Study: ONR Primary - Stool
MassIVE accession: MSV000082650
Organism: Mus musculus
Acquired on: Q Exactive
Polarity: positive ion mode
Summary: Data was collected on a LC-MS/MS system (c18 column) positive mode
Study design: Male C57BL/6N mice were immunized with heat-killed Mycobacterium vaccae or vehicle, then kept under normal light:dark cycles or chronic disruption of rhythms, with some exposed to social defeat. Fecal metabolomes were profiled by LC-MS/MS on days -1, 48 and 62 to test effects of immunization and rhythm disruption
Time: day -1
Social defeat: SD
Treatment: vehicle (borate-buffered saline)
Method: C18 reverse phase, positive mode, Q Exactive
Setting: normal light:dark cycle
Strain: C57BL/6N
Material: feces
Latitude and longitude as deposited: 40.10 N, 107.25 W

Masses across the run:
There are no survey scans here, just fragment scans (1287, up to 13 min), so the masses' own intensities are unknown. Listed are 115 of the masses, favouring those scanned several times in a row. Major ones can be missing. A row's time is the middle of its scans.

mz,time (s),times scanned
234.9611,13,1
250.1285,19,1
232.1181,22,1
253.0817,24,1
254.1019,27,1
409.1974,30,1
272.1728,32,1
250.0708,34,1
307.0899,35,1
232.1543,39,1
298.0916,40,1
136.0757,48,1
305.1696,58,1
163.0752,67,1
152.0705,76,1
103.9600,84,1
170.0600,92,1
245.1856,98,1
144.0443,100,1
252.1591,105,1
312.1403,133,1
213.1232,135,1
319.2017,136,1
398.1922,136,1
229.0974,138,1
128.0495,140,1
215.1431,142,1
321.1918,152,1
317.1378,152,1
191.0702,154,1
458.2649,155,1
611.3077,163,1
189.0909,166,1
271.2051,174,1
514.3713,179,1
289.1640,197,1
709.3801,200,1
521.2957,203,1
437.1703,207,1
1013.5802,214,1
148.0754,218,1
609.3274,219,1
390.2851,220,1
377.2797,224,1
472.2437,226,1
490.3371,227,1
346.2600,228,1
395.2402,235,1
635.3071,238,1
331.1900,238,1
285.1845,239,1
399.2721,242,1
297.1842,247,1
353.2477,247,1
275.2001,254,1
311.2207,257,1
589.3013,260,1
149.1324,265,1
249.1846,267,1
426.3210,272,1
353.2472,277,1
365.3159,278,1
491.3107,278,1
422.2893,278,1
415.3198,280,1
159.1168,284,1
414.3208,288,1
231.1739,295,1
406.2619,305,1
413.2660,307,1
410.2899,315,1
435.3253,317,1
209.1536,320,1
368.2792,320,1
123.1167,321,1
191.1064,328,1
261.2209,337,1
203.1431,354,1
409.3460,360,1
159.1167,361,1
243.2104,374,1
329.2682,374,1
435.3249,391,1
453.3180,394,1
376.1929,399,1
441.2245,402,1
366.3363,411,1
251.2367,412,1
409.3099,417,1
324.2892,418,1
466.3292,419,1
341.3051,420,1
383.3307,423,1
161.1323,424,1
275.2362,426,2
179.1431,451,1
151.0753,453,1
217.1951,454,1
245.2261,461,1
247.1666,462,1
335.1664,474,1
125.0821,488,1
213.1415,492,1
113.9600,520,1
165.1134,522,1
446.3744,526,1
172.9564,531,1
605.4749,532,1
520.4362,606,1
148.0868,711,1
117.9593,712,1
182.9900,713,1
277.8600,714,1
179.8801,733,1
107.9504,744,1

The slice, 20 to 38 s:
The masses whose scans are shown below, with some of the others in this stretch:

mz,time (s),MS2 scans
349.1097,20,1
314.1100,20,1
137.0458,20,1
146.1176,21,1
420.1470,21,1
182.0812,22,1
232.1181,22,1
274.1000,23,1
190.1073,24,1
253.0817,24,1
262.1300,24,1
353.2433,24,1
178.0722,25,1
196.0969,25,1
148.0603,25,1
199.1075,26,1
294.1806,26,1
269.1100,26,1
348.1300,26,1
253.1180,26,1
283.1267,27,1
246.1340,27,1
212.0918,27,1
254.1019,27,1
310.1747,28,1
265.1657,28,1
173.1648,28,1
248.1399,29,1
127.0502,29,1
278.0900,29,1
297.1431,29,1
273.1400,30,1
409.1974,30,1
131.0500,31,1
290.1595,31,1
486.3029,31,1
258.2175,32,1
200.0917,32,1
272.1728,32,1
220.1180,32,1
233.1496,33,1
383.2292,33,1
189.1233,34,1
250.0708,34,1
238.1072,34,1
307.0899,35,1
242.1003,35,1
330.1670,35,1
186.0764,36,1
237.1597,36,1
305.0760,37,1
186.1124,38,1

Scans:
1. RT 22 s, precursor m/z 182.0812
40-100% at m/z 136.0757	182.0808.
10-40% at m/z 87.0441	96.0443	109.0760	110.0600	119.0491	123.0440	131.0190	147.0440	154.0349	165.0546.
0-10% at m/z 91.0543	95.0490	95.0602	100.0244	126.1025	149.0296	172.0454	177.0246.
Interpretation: Tentative: Tyrosine (C9H11NO3, [M+H]+), c1(O)ccc(CC(N)C(=O)O)cc1, or a close isomer.
Fragment ions: 182.0808 precursor | 165.0546 C9H9O3+ (NH3 lost) | 147.0440 C9H7O2+ (H2O + NH3 lost) | 136.0757 C8H10NO+ (CH2O2 lost) | 123.0440 C7H7O2+ (C2H5NO lost) | 119.0491 C8H7O+ (CH5NO2 lost) | 95.0490 C6H7O+ (C3H5NO2 lost) | 91.0543 C7H7+ (C2H5NO3 lost)

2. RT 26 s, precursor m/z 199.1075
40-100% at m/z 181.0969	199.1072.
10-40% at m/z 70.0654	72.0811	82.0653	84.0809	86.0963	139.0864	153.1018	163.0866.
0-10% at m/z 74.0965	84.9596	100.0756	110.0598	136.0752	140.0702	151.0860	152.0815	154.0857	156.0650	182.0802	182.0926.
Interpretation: Comes out with scan 1, and the two masses fit one molecule, C9H11NO3, as [M+H]+ there and [M+NH4]+ here. So this ion is probably C9H15N2O3+.
Fragment ions: 199.1072 precursor | 181.0969 C9H13N2O2+ (H2O lost) | 163.0866 C9H11N2O+ (2 H2O lost) | 156.0650 C7H10NO3+ (C2H5N lost) | 154.0857 C8H12NO2+ (CH3NO lost) | 153.1018 C8H13N2O+ (CH2O2 lost) | 151.0860 C8H11N2O+ (CH4O2 lost) | 140.0702 C7H10NO2+ (C2H5NO lost) | 139.0864 C7H11N2O+ (C2H4O2 lost) | 136.0752 C8H10NO+ (CH5NO2 lost) | 110.0598 C6H8NO+ (C3H7NO2 lost) | 100.0756 C5H10NO+ (C4H5NO2 lost) | 86.0963 C5H12N+ (C4H3NO3 lost) | 84.0809 C5H10N+ (C4H5NO3 lost) | 82.0653 C5H8N+ (C4H7NO3 lost) | 74.0965 C4H12N+ (C5H3NO3 lost) | 72.0811 C4H10N+ (C5H5NO3 lost) | 70.0654 C4H8N+ (C5H7NO3 lost)

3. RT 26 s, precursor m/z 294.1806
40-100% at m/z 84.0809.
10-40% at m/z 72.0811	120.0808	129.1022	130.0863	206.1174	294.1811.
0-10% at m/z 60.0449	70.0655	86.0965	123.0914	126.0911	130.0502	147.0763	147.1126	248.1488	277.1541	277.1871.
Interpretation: Likely formula C15H23N3O3 ([M+H]+, ion C15H24N3O3+). (p = 0.96).
Fragment ions: 294.1811 precursor | 277.1541 C15H21N2O3+ (NH3 lost) | 206.1174 C12H16NO2+ (C3H8N2O lost) | 147.1126 C6H15N2O2+ (C9H9NO lost) | 147.0763 C5H11N2O3+ (C10H13N lost) | 130.0863 C6H12NO2+ (C9H12N2O lost) | 130.0502 C5H8NO3+ (C10H16N2 lost) | 129.1022 C6H13N2O+ (C9H11NO2 lost) | 126.0911 C7H12NO+ (C8H12N2O2 lost) | 120.0808 C8H10N+ (C7H14N2O3 lost) | 86.0965 C5H12N+ | 84.0809 C5H10N+ | 72.0811 C4H10N+ | 70.0655 C4H8N+
Ranked candidates for C15H23N3O3 [M+H]+: Lysylphenylalanine, NCCCCC(N)C(=O)NC(Cc1ccccc1)C(=O)O 47% | phenylalanyllysine, NCCCCC(NC(=O)C(N)Cc1ccccc1)C(=O)O 11% | other 42%

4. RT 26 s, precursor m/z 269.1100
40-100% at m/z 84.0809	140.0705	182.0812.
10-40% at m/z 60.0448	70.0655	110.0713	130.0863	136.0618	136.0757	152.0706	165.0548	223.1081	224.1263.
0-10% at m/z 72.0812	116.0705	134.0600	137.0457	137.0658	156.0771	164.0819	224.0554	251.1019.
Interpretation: [M+Na]+ of C10H18N2O5; a weak lead is aspartylleucine, CC(C)CC(NC(=O)C(N)CC(=O)O)C(=O)O or something close to it. (p = 0.53). Likely class: Carboxylic acids and derivatives. This ion alone may not settle the call.
Fragment ions: 182.0812 C9H12NO3+ | 165.0548 C9H9O3+ | 152.0706 C8H10NO2+ | 140.0705 C7H10NO2+ (C3H8NNaO3 lost) | 136.0757 C8H10NO+ | 134.0600 C8H8NO+ | 130.0863 C6H12NO2+ (C4H6NNaO3 lost) | 84.0809 C5H10N+ (C5H8NNaO5 lost) | 72.0812 C4H10N+ (C6H8NNaO5 lost) | 70.0655 C4H8N+ (C6H10NNaO5 lost) | 60.0448 C2H6NO+

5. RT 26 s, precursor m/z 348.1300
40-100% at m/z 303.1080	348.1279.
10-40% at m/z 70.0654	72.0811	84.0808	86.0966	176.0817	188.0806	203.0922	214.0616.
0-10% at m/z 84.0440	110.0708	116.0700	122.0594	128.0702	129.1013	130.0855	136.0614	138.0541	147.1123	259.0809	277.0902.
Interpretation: Neutral losses: CH3NO to 303.1080. Fragments with one fitting formula: 116.0700 C5H10NO2+, 110.0708 C5H8N3+, 86.0966 C5H12N+, 84.0808 C5H10N+, 84.0440 C4H6NO+, 72.0811 C4H10N+, 70.0654 C4H8N+. Possible markers: 86.0966 (leucine or isoleucine immonium), 84.0808 (lysine or pipecolate immonium), 70.0654 (proline immonium). Tentative formulas, best first: C15H18N5O5+, score 0.40. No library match.

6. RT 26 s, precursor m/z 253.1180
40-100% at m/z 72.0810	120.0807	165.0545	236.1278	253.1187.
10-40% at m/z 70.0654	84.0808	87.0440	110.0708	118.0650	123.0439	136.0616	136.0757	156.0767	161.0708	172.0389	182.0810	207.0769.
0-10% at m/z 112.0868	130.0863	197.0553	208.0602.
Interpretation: Best ion formula, uncertain: C12H17N2O4+. (p = 0.69).
Fragment ions: 253.1187 precursor | 208.0602 C10H10NO4+ (C2H7N lost) | 207.0769 C10H11N2O3+ (C2H6O lost) | 197.0553 C8H9N2O4+ (C4H8 lost) | 182.0810 C9H12NO3+ (C3H5NO lost) | 172.0389 C10H6NO2+ | 165.0545 C9H9O3+ (C3H8N2O lost) | 161.0708 C9H9N2O+ (C3H8O3 lost) | 136.0757 C8H10NO+ (C4H7NO3 lost) | 130.0863 C6H12NO2+ (C6H5NO2 lost) | 123.0439 C7H7O2+ (C5H10N2O2 lost) | 120.0807 C8H10N+ (C4H7NO4 lost) | 118.0650 C8H8N+ (C4H9NO4 lost) | 87.0440 C4H7O2+ (C8H10N2O2 lost) | 84.0808 C5H10N+ (C7H7NO4 lost) | 72.0810 C4H10N+ (C8H7NO4 lost) | 70.0654 C4H8N+ (C8H9NO4 lost)
Ranked candidates for C12H16N2O4 [M+H]+: CC(N)C(=O)NC(Cc1ccc(O)cc1)C(=O)O 8% | H-Beta-Ala-Tyr-OH, NCCC(=O)NC(Cc1ccc(O)cc1)C(=O)O 4% | other 88%

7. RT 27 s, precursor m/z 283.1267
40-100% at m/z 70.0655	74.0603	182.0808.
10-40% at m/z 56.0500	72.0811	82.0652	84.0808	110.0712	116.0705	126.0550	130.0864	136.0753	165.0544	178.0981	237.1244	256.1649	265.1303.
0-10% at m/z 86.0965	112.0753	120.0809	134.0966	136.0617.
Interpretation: Fragments with one fitting formula: 136.0617 C5H6N5+, 130.0864 C6H12NO2+, 126.0550 C6H8NO2+, 120.0809 C8H10N+, 116.0705 C5H10NO2+, 110.0712 C5H8N3+, 86.0965 C5H12N+, 84.0808 C5H10N+, 82.0652 C5H8N+, 74.0603 C3H8NO+, 72.0811 C4H10N+, 70.0655 C4H8N+, 56.0500 C3H6N+. Possible markers: 84.0808 (lysine or pipecolate immonium), 70.0655 (proline immonium). No formula scored well. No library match.

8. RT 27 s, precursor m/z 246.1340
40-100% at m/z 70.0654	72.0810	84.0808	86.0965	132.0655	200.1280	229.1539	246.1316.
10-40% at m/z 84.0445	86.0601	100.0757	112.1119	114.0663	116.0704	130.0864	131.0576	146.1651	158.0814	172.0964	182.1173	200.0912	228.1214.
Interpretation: Neutral losses: CH2O2 to 200.1280, CH2O2 + H2O to 182.1173, C6H10O4 to 100.0757, C6H10O5 to 84.0808. Tentative formulas, best first: C11H20NO5+, score 0.88. The first would be C11H19NO5 as [M+H]+. Assuming C11H20NO5+: assigned product ions: 200.1280 C10H18NO3+, 200.0912 C9H14NO4+, 182.1173 C10H16NO2+, 172.0964 C8H14NO3+, 158.0814 C7H12NO3+, 132.0655 C5H10NO3+, 130.0864 C6H12NO2+, 116.0704 C5H10NO2+, 112.1119 C7H14N+, 100.0757 C5H10NO+, 86.0965 C5H12N+, 86.0601 C4H8NO+, 84.0808 C5H10N+, 84.0445 C4H6NO+, 72.0810 C4H10N+, 70.0654 C4H8N+. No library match.

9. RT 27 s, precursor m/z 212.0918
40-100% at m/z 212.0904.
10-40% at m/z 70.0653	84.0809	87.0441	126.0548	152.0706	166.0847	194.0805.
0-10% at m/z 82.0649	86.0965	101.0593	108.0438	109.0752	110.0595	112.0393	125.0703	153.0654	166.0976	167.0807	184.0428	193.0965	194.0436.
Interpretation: Likely formula C10H13NO4 ([M+H]+, ion C10H14NO4+). (p = 0.78).
Fragment ions: 212.0904 precursor | 194.0805 C10H12NO3+ (H2O lost) | 152.0706 C8H10NO2+ (C2H4O2 lost) | 126.0548 C6H8NO2+ (C4H6O2 lost) | 112.0393 C5H6NO2+ (C5H8O2 lost) | 110.0595 C6H8NO+ (C4H6O3 lost) | 108.0438 C6H6NO+ (C4H8O3 lost) | 101.0593 C5H9O2+ (C5H5NO2 lost) | 87.0441 C4H7O2+ (C6H7NO2 lost) | 84.0809 C5H10N+ (C5H4O4 lost) | 82.0649 C5H8N+ (C5H6O4 lost) | 70.0653 C4H8N+ (C6H6O4 lost)
Ranked candidates for C10H13NO4 [M+H]+: 4-[2-formyl-5-(hydroxymethyl)pyrrol-1-yl]butanoic acid, O=Cc1ccc(CO)n1CCCC(=O)O 14% | other 86%

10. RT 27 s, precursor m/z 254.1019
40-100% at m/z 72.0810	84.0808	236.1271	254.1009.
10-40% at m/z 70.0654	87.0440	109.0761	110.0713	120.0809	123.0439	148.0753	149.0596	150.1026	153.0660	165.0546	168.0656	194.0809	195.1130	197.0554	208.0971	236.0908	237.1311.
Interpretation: Best ion formula, uncertain: C12H16NO5+. (p = 0.80).
Fragment ions: 254.1009 precursor | 208.0971 C11H14NO3+ (CH2O2 lost) | 194.0809 C10H12NO3+ (C2H4O2 lost) | 168.0656 C8H10NO3+ (C4H6O2 lost) | 165.0546 C9H9O3+ (C3H7NO2 lost) | 149.0596 C9H9O2+ (C3H7NO3 lost) | 148.0753 C9H10NO+ (C3H6O4 lost) | 123.0439 C7H7O2+ (C5H9NO3 lost) | 120.0809 C8H10N+ (C4H6O5 lost) | 87.0440 C4H7O2+ (C8H9NO3 lost) | 84.0808 C5H10N+ (C7H6O5 lost) | 72.0810 C4H10N+ (C8H6O5 lost) | 70.0654 C4H8N+ (C8H8O5 lost)
Ranked candidates for C12H15NO5 [M+H]+: 2-(2-carboxyethylamino)-3-(4-hydroxyphenyl)propanoic acid, O=C(O)CCNC(Cc1ccc(O)cc1)C(=O)O 8% | N-Lactoyl-tyrosine (N-Lac-Tyr), CC(O)C(=O)NC(Cc1ccc(O)cc1)C(=O)O 3% | other 89%

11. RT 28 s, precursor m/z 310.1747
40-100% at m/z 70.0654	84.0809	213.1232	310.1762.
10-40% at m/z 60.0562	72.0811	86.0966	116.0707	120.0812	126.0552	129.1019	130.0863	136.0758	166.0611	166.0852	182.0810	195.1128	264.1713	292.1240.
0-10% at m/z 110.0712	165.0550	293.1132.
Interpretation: [M+H]+ of C15H23N3O4; a weak lead is Pro-Pro-Pro, O=C(O)C1CCCN1C(=O)C1CCCN1C(=O)C1CCCN1 or something close to it. (p = 0.68). Likely class: Polypeptides.
Fragment ions: 310.1762 precursor | 264.1713 C14H22N3O2+ (CH2O2 lost) | 213.1232 C10H17N2O3+ (C5H7NO lost) | 195.1128 C10H15N2O2+ (C5H9NO2 lost) | 182.0810 C9H12NO3+ (C6H12N2O lost) | 166.0611 C7H8N3O2+ (C8H16O2 lost) | 165.0550 C9H9O3+ (C6H15N3O lost) | 136.0758 C8H10NO+ (C7H14N2O3 lost) | 130.0863 C6H12NO2+ (C9H12N2O2 lost) | 129.1019 C6H13N2O+ (C9H11NO3 lost) | 126.0552 C6H8NO2+ (C9H16N2O2 lost) | 120.0812 C8H10N+ (C7H14N2O4 lost) | 116.0707 C5H10NO2+ (C10H14N2O2 lost) | 110.0712 C5H8N3+ | 86.0966 C5H12N+ | 84.0809 C5H10N+ | 72.0811 C4H10N+ | 70.0654 C4H8N+

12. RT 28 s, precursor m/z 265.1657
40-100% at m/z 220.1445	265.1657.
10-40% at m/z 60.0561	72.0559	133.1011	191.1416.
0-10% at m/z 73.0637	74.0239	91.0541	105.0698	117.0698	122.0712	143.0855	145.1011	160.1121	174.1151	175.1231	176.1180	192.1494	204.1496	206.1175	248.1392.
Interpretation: Likely formula C13H20N4O2 ([M+H]+, ion C13H21N4O2+). (p = 0.94).
Fragment ions: 265.1657 precursor | 248.1392 C13H18N3O2+ (NH3 lost) | 220.1445 C12H18N3O+ (CH3NO lost) | 206.1175 C12H16NO2+ (CH5N3 lost) | 204.1496 C12H18N3+ (CH3NO2 lost) | 192.1494 C11H18N3+ (C2H3NO2 lost) | 191.1416 C11H17N3+• | 176.1180 C10H14N3+ (C3H7NO2 lost) | 175.1231 C11H15N2+ (C2H6N2O2 lost) | 160.1121 C11H14N+ (C2H7N3O2 lost) | 145.1011 C11H13+ (C2H8N4O2 lost) | 143.0855 C11H11+ (C2H10N4O2 lost) | 133.1011 C10H13+ (C3H8N4O2 lost) | 122.0712 C6H8N3+ (C7H13NO2 lost) | 117.0698 C9H9+ (C4H12N4O2 lost) | 105.0698 C8H9+ (C5H12N4O2 lost) | 91.0541 C7H7+ (C6H14N4O2 lost) | 74.0239 C2H4NO2+ (C11H17N3 lost)

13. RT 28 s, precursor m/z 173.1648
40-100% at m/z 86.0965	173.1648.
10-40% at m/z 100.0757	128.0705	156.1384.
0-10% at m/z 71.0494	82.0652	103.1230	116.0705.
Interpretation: Likely formula C9H20N2O ([M+H]+, ion C9H21N2O+). (p = 0.98). Likely class: Carboximidic acids and derivatives.
Fragment ions: 173.1648 precursor | 156.1384 C9H18NO+ (NH3 lost) | 103.1230 C5H15N2+ (C4H6O lost) | 100.0757 C5H10NO+ (C4H11N lost) | 86.0965 C5H12N+ (C4H9NO lost) | 71.0494 C4H7O+ (C5H14N2 lost)
Ranked candidates for C9H20N2O [M+H]+: N-(5-aminopentyl)butanamide, CCCC(=O)NCCCCCN (in silico) 11% | N-(5-aminopentyl)-2-methylpropanamide, CC(C)C(=O)NCCCCCN 5% | other 84%

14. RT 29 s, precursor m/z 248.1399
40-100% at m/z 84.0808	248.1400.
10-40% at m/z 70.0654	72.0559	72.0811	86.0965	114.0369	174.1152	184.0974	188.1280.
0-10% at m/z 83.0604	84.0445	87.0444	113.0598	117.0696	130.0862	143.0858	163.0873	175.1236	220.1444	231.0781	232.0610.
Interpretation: Comes out with scan 12, and the two masses fit one molecule, C13H20N4O2, as [M+H]+ there and [M+H-NH3]+ here. So this ion is probably C13H18N3O2+.
Fragment ions: 248.1400 precursor | 220.1444 C12H18N3O+ (CO lost) | 175.1236 C11H15N2+ (C2H3NO2 lost) | 174.1152 C11H14N2+• | 163.0873 C9H11N2O+ (C4H7NO lost) | 143.0858 C11H11+ (C2H7N3O2 lost) | 130.0862 C6H12NO2+ (C7H6N2 lost) | 117.0696 C9H9+ (C4H9N3O2 lost) | 113.0598 C6H9O2+ (C7H9N3 lost) | 87.0444 C4H7O2+ (C9H11N3 lost) | 86.0965 C5H12N+ (C8H6N2O2 lost) | 84.0808 C5H10N+ (C8H8N2O2 lost) | 84.0445 C4H6NO+ (C9H12N2O lost) | 83.0604 C4H7N2+ (C9H11NO2 lost) | 72.0811 C4H10N+ (C9H8N2O2 lost) | 70.0654 C4H8N+ (C9H10N2O2 lost)
Ranked candidates for C13H17N3O2 [M+H]+: 2-(1H-benzimidazol-2-ylamino)-3-methylpentanoic acid, CCC(C)C(Nc1nc2ccccc2[nH]1)C(=O)O 12% | 2-(1H-benzimidazol-2-ylamino)-4-methylpentanoic acid, CC(C)CC(Nc1nc2ccccc2[nH]1)C(=O)O 4% | other 84%

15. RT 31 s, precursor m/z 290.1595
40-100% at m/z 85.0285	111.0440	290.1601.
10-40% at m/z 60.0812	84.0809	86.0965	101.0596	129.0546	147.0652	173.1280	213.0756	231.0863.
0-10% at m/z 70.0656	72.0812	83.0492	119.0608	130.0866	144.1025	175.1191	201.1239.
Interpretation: Level 3: CAR 6:1;O2 | C13H23NO6 | [M+H]+.
Fragment ions: 290.1601 precursor | 231.0863 C10H15O6+ (C3H9N lost) | 213.0756 C10H13O5+ | 147.0652 C6H11O4+ (C7H13NO2 lost) | 144.1025 C7H14NO2+ (C6H10O4 lost) | 130.0866 C6H12NO2+ (C7H12O4 lost) | 129.0546 C6H9O3+ (C7H15NO3 lost) | 111.0440 C6H7O2+ (C7H17NO4 lost) | 101.0596 C5H9O2+ (C8H15NO4 lost) | 86.0965 C5H12N+ | 85.0285 C4H5O2+ | 84.0809 C5H10N+ | 83.0492 C5H7O+ | 72.0812 C4H10N+ | 70.0656 C4H8N+ | 60.0812 C3H10N+

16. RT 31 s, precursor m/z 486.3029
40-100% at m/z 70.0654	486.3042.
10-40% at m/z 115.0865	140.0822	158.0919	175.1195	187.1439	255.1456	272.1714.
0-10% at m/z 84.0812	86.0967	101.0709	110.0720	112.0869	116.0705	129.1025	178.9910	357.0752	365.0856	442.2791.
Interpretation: Likely formula C21H39N7O6 ([M+H]+, ion C21H40N7O6+). (p = 0.99). Likely class: Polypeptides.
Fragment ions: 486.3042 precursor | 272.1714 C11H22N5O3+ | 255.1456 C11H19N4O3+ | 187.1439 C9H19N2O2+ | 175.1195 C6H15N4O2+ | 158.0919 C6H12N3O2+ | 140.0822 C6H10N3O+ | 129.1025 C6H13N2O+ | 116.0705 C5H10NO2+ | 115.0865 C5H11N2O+ | 112.0869 C5H10N3+ | 101.0709 C4H9N2O+ | 86.0967 C5H12N+ | 84.0812 C5H10N+ | 70.0654 C4H8N+

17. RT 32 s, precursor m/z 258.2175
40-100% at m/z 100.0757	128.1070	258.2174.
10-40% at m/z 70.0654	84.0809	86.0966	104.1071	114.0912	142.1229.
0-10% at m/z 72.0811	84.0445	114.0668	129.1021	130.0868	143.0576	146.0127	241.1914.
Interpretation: Likely formula C13H27N3O2 ([M+H]+, ion C13H28N3O2+). (p = 0.84).
Fragment ions: 258.2174 precursor | 241.1914 C13H25N2O2+ (NH3 lost) | 142.1229 C8H16NO+ (C5H12N2O lost) | 129.1021 C6H13N2O+ (C7H15NO lost) | 128.1070 C7H14NO+ (C6H14N2O lost) | 114.0912 C6H12NO+ (C7H16N2O lost) | 114.0668 C4H8N3O+ (C9H20O lost) | 104.1071 C5H14NO+ (C8H14N2O lost) | 100.0757 C5H10NO+ (C8H18N2O lost) | 86.0966 C5H12N+ (C8H16N2O2 lost) | 84.0809 C5H10N+ (C8H18N2O2 lost) | 84.0445 C4H6NO+ (C9H22N2O lost) | 72.0811 C4H10N+ (C9H18N2O2 lost) | 70.0654 C4H8N+ (C9H20N2O2 lost)
Ranked candidates for C13H27N3O2 [M+H]+: CCCC(=O)NCCCCNCCCNC(C)=O (in silico) 12% | CCCC(=O)NCCCNCCCCNC(C)=O (in silico) 7% | other 81%

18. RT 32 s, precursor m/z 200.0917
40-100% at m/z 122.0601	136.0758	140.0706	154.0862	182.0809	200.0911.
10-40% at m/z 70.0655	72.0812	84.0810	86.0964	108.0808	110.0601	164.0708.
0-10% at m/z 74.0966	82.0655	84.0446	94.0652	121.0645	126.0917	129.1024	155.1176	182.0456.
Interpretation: Ion formula C9H14NO4+; adduct and structure open. (p = 1.00).
Fragment ions: 200.0911 precursor | 182.0809 C9H12NO3+ (H2O lost) | 164.0708 C9H10NO2+ (2 H2O lost) | 154.0862 C8H12NO2+ (CH2O2 lost) | 140.0706 C7H10NO2+ (C2H4O2 lost) | 136.0758 C8H10NO+ (CH2O2 + H2O lost) | 126.0917 C7H12NO+ (C2H2O3 lost) | 122.0601 C7H8NO+ (C2H6O3 lost) | 121.0645 C8H9O+ (CH5NO3 lost) | 110.0601 C6H8NO+ (C3H6O3 lost) | 108.0808 C7H10N+ (C2H4O4 lost) | 94.0652 C6H8N+ (C3H6O4 lost) | 86.0964 C5H12N+ (C4H2O4 lost) | 84.0810 C5H10N+ (C4H4O4 lost) | 84.0446 C4H6NO+ (C5H8O3 lost) | 82.0655 C5H8N+ (C4H6O4 lost) | 72.0812 C4H10N+ (C5H4O4 lost) | 70.0655 C4H8N+ (C5H6O4 lost)

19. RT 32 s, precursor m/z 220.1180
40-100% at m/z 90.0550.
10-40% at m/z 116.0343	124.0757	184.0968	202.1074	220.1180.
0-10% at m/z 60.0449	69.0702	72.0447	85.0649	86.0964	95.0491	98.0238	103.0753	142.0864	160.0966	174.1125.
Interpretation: Neutral formula C9H17NO5 ([M+H]+); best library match pantothenic acid, SMILES CC(C)(CO)C(O)C(=O)NCCC(=O)O.
Fragment ions: 220.1180 precursor | 202.1074 C9H16NO4+ (H2O lost) | 184.0968 C9H14NO3+ (2 H2O lost) | 174.1125 C8H16NO3+ (CH2O2 lost) | 160.0966 C7H14NO3+ (*CNC(=O)C(O)C(C)(C)CO) | 142.0864 C7H12NO2+ (C2H6O3 lost) | 124.0757 C7H10NO+ | 116.0343 C4H6NO3+ (*C(=O)NCCC(=O)O) | 103.0753 C5H11O2+ (*C(O)C(C)(C)CO) | 98.0238 C4H4NO2+ | 95.0491 C6H7O+ | 90.0550 C3H8NO2+ (C6H10O3 lost) | 86.0964 C5H12N+ (C4H6O5 lost) | 85.0649 C5H9O+ (C4H9NO4 lost) | 72.0447 C3H6NO+ (C6H12O4 lost) | 69.0702 C5H9+ (C4H9NO5 lost)

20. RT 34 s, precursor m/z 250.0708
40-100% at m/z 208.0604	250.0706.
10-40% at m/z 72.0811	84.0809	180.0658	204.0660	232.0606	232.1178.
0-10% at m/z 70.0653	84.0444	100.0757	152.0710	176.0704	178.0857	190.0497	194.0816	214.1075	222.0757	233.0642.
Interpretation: Ion formula C12H12NO5+; adduct and structure open. (p = 1.00).
Fragment ions: 250.0706 precursor | 232.0606 C12H10NO4+ (H2O lost) | 208.0604 C10H10NO4+ (C2H2O lost) | 204.0660 C11H10NO3+ (CH2O2 lost) | 190.0497 C10H8NO3+ (C2H4O2 lost) | 180.0658 C9H10NO3+ (C3H2O2 lost) | 70.0653 C4H8N+ (C8H4O5 lost)

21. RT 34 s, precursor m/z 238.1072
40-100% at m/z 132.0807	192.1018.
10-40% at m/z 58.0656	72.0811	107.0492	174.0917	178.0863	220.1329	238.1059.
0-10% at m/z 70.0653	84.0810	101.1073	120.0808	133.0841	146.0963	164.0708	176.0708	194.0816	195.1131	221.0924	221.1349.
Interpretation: Likely formula C12H15NO4 ([M+H]+, ion C12H16NO4+). (p = 0.94). Likely class: Carboxylic acids and derivatives.
Fragment ions: 238.1059 precursor | 194.0816 C10H12NO3+ (C2H4O lost) | 192.1018 C11H14NO2+ (CH2O2 lost) | 178.0863 C10H12NO2+ (C2H4O2 lost) | 174.0917 C11H12NO+ (CH2O2 + H2O lost) | 146.0963 C10H12N+ (C2H4O4 lost) | 132.0807 C9H10N+ (C3H6O4 lost) | 120.0808 C8H10N+ (C4H6O4 lost) | 107.0492 C7H7O+ (C5H9NO3 lost) | 84.0810 C5H10N+ (C7H6O4 lost) | 72.0811 C4H10N+ (C8H6O4 lost) | 70.0653 C4H8N+ (C8H8O4 lost) | 58.0656 C3H8N+ (C9H8O4 lost)
Ranked candidates for C12H15NO4 [M+H]+: 2-(2-carboxyethylamino)-3-phenylpropanoic acid, O=C(O)CCNC(Cc1ccccc1)C(=O)O (in silico) 22% | other 78%

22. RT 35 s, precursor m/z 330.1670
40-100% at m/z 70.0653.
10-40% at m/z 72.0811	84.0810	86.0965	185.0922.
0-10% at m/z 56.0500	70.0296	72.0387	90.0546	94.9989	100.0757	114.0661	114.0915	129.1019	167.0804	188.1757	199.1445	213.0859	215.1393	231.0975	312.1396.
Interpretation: Likely formula C14H23N3O6 ([M+H]+, ion C14H24N3O6+). (p = 0.97).
Fragment ions: 231.0975 C9H15N2O5+ (C5H9NO lost) | 215.1393 C10H19N2O3+ (C4H5NO3 lost) | 199.1445 C10H19N2O2+ (C4H5NO4 lost) | 185.0922 C8H13N2O3+ (C6H11NO3 lost) | 129.1019 C6H13N2O+ | 114.0915 C6H12NO+ | 114.0661 C4H8N3O+ | 100.0757 C5H10NO+ | 90.0546 C3H8NO2+ | 86.0965 C5H12N+ | 84.0810 C5H10N+ | 72.0811 C4H10N+ | 70.0653 C4H8N+ | 70.0296 C3H4NO+

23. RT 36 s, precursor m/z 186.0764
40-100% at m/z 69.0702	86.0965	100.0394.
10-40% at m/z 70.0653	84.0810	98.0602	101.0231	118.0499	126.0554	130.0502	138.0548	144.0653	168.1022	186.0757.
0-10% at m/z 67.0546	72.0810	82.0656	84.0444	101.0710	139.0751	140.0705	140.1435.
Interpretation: Ion formula C8H12NO4+; adduct and structure open. (p = 0.97).
Fragment ions: 186.0757 precursor | 144.0653 C6H10NO3+ (C2H2O lost) | 140.0705 C7H10NO2+ (CH2O2 lost) | 138.0548 C7H8NO2+ (CH4O2 lost) | 130.0502 C5H8NO3+ (C3H4O lost) | 126.0554 C6H8NO2+ (C2H4O2 lost) | 118.0499 C4H8NO3+ (C4H4O lost) | 101.0231 C4H5O3+ (C4H7NO lost) | 100.0394 C4H6NO2+ (C4H6O2 lost) | 98.0602 C5H8NO+ (C3H4O3 lost) | 86.0965 C5H12N+ (C3O4 lost) | 84.0810 C5H10N+ (C3H2O4 lost) | 84.0444 C4H6NO+ (C4H6O3 lost) | 82.0656 C5H8N+ (C3H4O4 lost) | 72.0810 C4H10N+ (C4H2O4 lost) | 70.0653 C4H8N+ (C4H4O4 lost) | 69.0702 C5H9+ (C3H3NO4 lost) | 67.0546 C5H7+ (C3H5NO4 lost)

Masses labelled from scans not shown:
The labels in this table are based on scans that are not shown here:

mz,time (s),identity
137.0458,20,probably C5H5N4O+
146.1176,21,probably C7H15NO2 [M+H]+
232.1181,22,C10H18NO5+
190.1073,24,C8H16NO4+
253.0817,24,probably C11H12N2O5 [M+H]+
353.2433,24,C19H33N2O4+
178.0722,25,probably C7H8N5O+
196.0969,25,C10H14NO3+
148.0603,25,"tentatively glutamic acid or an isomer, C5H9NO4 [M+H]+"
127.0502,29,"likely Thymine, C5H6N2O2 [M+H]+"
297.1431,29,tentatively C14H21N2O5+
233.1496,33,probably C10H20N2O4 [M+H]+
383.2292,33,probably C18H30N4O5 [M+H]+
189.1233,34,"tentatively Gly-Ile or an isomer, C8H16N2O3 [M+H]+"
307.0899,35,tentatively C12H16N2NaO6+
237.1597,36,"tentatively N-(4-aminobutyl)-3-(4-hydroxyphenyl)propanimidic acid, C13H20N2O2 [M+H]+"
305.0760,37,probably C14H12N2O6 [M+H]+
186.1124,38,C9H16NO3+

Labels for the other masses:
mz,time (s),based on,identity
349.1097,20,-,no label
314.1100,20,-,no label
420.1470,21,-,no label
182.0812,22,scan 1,"tentatively Tyrosine or an isomer, C9H11NO3 [M+H]+"
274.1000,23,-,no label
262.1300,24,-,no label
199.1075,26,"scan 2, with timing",probably [M+NH4]+ of the molecule that gives 182.0812 (tentatively Tyrosine or an isomer)
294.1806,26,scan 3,probably C15H23N3O3 [M+H]+
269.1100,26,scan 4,"tentatively aspartylleucine or an isomer, C10H18N2O5 [M+Na]+"
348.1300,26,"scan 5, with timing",probably [M+K]+ of the molecule that gives 310.1747 (tentatively Pro-Pro-Pro or an isomer)
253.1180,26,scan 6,tentatively C12H17N2O4+
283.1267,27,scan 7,no label
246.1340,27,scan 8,no label
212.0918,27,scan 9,probably C10H13NO4 [M+H]+
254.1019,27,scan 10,tentatively C12H16NO5+
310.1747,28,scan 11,"tentatively Pro-Pro-Pro or an isomer, C15H23N3O4 [M+H]+"
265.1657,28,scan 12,probably C13H20N4O2 [M+H]+
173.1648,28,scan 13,probably C9H20N2O [M+H]+
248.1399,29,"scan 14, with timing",probably [M+H-NH3]+ of the molecule that gives 265.1657 (C13H20N4O2)
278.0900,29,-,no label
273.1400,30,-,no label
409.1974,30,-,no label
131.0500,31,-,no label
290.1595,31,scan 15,"CAR 6:1;O2, C13H23NO6 [M+H]+"
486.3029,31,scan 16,probably C21H39N7O6 [M+H]+
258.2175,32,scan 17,probably C13H27N3O2 [M+H]+
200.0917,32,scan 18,C9H14NO4+
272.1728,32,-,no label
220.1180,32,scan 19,"putatively pantothenic acid, C9H17NO5 [M+H]+"
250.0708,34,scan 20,C12H12NO5+
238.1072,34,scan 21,probably C12H15NO4 [M+H]+
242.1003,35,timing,probably [M+Na]+ of the molecule that gives 220.1180 (putatively pantothenic acid)
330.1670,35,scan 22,probably C14H23N3O6 [M+H]+
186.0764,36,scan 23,C8H12NO4+

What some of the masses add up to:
- At 22 s, 2 masses probably come from one molecule, tentatively Tyrosine or an isomer (C9H11NO3): 182.0812 [M+H]+ and 199.1075 [M+NH4]+.
- At 28 s, 2 masses probably come from one molecule, tentatively Pro-Pro-Pro or an isomer (C15H23N3O4): 310.1747 [M+H]+ and 348.1300 [M+K]+.
- At 28 s, 2 masses probably come from one molecule, C13H20N4O2: 265.1657 [M+H]+ and 248.1399 [M+H-NH3]+.
- At 32 s, 2 masses probably come from one molecule, putatively pantothenic acid (C9H17NO5): 220.1180 [M+H]+ and 242.1003 [M+Na]+.